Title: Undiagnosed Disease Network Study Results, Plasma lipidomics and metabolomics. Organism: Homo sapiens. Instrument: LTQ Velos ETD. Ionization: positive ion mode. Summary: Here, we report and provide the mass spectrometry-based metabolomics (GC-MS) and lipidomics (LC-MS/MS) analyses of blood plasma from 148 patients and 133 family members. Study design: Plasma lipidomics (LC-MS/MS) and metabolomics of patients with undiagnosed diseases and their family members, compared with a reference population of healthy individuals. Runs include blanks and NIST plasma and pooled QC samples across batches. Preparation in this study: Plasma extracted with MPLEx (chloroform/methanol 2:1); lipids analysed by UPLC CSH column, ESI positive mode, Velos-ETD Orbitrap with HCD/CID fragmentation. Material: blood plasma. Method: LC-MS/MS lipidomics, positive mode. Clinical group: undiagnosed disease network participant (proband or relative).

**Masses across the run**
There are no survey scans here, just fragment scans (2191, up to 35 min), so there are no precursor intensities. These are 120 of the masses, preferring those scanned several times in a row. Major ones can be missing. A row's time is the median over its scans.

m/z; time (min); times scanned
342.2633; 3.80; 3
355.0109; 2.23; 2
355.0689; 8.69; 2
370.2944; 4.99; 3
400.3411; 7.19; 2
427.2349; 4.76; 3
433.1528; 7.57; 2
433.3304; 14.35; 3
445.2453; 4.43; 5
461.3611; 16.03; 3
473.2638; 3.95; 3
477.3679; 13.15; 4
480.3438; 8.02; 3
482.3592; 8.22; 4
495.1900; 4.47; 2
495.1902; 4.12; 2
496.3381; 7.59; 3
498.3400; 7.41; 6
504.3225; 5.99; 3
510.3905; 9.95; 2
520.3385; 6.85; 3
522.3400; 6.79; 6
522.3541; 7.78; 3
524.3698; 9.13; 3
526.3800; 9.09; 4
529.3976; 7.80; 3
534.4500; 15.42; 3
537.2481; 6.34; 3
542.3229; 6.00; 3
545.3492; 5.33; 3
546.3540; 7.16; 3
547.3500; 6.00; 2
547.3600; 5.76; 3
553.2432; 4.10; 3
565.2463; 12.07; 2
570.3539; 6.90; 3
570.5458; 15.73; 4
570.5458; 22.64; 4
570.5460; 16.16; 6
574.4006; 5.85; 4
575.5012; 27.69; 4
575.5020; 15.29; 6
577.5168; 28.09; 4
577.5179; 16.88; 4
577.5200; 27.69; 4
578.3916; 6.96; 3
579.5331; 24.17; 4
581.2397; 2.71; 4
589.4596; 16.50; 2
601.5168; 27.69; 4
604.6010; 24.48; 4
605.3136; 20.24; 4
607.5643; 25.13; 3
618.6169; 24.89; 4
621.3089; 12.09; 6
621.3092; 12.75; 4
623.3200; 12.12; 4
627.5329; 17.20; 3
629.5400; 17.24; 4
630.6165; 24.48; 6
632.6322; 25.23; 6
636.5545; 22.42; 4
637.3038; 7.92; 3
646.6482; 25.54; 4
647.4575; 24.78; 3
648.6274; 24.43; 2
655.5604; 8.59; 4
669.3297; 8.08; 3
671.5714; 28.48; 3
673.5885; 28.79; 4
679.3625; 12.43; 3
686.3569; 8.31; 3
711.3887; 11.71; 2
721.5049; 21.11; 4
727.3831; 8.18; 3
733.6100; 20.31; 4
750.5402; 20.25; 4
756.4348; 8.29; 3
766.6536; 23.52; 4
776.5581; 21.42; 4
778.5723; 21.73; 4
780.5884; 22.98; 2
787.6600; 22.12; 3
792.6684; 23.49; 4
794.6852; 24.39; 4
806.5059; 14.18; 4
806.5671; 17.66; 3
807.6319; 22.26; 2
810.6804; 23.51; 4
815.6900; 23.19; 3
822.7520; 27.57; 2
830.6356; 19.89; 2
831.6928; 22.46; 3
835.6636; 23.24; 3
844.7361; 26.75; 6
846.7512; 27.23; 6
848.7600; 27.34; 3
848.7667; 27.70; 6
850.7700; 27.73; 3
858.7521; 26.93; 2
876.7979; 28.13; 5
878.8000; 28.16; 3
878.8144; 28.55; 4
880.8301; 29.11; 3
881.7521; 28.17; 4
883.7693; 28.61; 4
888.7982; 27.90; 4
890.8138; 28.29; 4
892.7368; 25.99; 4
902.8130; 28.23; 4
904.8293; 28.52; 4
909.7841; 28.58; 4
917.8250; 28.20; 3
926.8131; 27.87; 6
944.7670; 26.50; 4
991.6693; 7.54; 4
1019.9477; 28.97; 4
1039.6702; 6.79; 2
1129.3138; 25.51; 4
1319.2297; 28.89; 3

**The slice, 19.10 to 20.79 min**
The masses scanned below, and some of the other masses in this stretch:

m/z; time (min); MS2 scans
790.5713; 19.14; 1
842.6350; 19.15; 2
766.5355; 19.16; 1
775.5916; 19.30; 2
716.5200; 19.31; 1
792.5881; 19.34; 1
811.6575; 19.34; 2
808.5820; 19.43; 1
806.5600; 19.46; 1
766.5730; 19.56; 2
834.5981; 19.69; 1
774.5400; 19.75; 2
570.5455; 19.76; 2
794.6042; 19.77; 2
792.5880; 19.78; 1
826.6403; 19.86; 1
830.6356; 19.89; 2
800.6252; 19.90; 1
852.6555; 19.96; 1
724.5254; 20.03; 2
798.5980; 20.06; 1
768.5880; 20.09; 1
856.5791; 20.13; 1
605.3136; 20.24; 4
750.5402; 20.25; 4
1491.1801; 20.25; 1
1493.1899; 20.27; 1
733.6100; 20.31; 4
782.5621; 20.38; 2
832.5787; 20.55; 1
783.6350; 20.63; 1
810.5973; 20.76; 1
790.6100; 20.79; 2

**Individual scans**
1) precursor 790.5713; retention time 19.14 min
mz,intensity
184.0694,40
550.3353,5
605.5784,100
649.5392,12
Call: Ion formula probably C46H81NO7P+. A better scan would help confirm this.

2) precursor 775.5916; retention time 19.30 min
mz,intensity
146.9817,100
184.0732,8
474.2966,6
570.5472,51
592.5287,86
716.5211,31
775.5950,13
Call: Precursor loses C3H9N to 716.5211. Ion formula probably C42H84N2O8P+. A better scan would help confirm this.

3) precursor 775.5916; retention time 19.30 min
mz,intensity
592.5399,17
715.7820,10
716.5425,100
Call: Ion formula probably C42H84N2O8P+. A better scan would help confirm this.

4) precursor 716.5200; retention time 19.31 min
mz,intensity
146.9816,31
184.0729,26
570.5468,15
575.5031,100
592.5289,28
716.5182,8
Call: Precursor loses C2H8NO4P to 575.5031. Composition C39H75NO8P+; not identified further. Class: Glycerophospholipids. A better scan would help confirm this.

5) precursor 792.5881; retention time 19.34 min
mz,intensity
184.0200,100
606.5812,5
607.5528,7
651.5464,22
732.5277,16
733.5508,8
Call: Ion formula probably C46H83NO7P+. A better scan would help confirm this. Much of the strong signal is not assigned to this ion.

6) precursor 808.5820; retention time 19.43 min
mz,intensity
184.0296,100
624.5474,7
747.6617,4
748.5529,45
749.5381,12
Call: Ion formula probably C46H83NO8P+.

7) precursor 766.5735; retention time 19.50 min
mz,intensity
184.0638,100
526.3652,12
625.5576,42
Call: Precursor loses C2H8NO4P to 625.5576. Ion formula probably C44H81NO7P+. Class: Glycerophospholipids.

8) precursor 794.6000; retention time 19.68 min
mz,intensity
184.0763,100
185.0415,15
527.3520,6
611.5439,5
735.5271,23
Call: Precursor loses C3H9N to 735.5271. Ion formula probably C46H85NO7P+. A better scan would help confirm this.

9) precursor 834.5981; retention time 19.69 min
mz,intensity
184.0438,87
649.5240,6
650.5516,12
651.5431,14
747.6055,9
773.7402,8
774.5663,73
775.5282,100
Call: Precursor loses C3H9N to 775.5282. Ion formula probably C48H85NO8P+. A better scan would help confirm this.

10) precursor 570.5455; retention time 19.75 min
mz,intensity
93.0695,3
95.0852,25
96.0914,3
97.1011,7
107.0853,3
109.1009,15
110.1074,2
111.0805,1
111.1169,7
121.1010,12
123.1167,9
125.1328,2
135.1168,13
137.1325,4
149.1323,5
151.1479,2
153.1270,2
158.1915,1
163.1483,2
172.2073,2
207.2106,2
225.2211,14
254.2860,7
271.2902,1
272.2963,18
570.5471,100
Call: Ion formula probably C35H72NO4+. A better scan would help confirm this.

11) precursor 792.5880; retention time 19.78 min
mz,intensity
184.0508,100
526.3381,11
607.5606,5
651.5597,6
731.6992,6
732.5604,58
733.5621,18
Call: Ion formula probably C46H83NO7P+. Class: Glycerophospholipids. A better scan would help confirm this.

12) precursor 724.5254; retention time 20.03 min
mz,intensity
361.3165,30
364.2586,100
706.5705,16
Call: Composition C41H75NO7P+; not identified further. Class: Glycerophospholipids. A better scan would help confirm this.

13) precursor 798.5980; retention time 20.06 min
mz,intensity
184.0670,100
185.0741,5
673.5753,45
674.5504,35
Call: Ion formula probably C45H85NO8P+. A better scan would help confirm this. Much of the strong signal is not assigned to this ion.

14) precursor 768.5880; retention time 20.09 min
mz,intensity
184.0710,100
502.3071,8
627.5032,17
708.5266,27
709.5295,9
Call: Ion formula probably C44H83NO7P+.

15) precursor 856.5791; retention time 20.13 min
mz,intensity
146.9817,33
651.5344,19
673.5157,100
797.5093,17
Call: Precursor loses C3H9N to 797.5093. Fragments: 651.5344 C43H71O4+, 146.9817 C2H5NaO4P+. A weak lead: PC 40:6, C48H84NO8P, [M+Na]+.

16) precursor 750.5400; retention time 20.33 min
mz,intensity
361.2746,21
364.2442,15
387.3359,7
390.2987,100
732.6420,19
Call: Ion formula probably C43H77NO7P+.

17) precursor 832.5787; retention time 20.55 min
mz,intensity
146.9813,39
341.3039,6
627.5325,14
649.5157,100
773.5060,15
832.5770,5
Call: Precursor loses C3H9N to 773.5060. Composition C46H84NNaO8P+; not identified further. Class: Glycerophospholipids.

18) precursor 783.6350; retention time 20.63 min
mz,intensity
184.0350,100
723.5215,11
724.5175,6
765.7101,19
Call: Ion formula probably C45H88N2O6P+. A better scan would help confirm this.

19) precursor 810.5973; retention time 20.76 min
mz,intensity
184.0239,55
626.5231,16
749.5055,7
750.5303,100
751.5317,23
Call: Fragment formulas: 626.5231 C37H73NO4P+, 184.0239 C7H6NO5+. Ion formula probably C46H85NO8P+. Much of the strong signal is not assigned to this ion.

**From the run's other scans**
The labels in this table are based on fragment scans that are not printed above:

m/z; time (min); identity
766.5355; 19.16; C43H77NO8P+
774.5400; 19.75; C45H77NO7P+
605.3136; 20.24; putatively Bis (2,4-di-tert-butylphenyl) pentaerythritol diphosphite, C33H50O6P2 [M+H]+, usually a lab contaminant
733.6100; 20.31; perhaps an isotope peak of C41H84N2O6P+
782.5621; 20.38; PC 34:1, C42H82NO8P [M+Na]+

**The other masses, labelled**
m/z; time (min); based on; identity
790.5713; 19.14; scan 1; tentatively C46H81NO7P+
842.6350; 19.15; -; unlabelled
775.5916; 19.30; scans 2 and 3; tentatively C42H84N2O8P+
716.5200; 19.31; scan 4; probably C39H75NO8P+
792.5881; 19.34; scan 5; tentatively C46H83NO7P+ (the spectrum may be mixed)
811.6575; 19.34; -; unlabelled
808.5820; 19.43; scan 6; tentatively C46H83NO8P+
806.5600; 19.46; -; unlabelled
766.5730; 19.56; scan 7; tentatively C44H81NO7P+
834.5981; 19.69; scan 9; tentatively C48H85NO8P+
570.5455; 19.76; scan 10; tentatively C35H72NO4+
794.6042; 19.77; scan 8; tentatively C46H85NO7P+
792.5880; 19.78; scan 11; tentatively C46H83NO7P+
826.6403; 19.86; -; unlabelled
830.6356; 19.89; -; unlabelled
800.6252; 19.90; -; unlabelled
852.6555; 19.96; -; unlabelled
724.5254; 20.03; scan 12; probably C41H75NO7P+
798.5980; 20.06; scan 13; tentatively C45H85NO8P+ (the spectrum may be mixed)
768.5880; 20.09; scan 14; tentatively C44H83NO7P+
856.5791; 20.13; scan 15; tentatively PC 40:6, C48H84NO8P [M+Na]+
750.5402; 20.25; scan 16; tentatively C43H77NO7P+
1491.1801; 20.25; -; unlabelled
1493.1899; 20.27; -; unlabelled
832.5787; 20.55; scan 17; C46H84NNaO8P+
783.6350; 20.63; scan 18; tentatively C45H88N2O6P+
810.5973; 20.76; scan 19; tentatively C46H85NO8P+ (the spectrum may be mixed)
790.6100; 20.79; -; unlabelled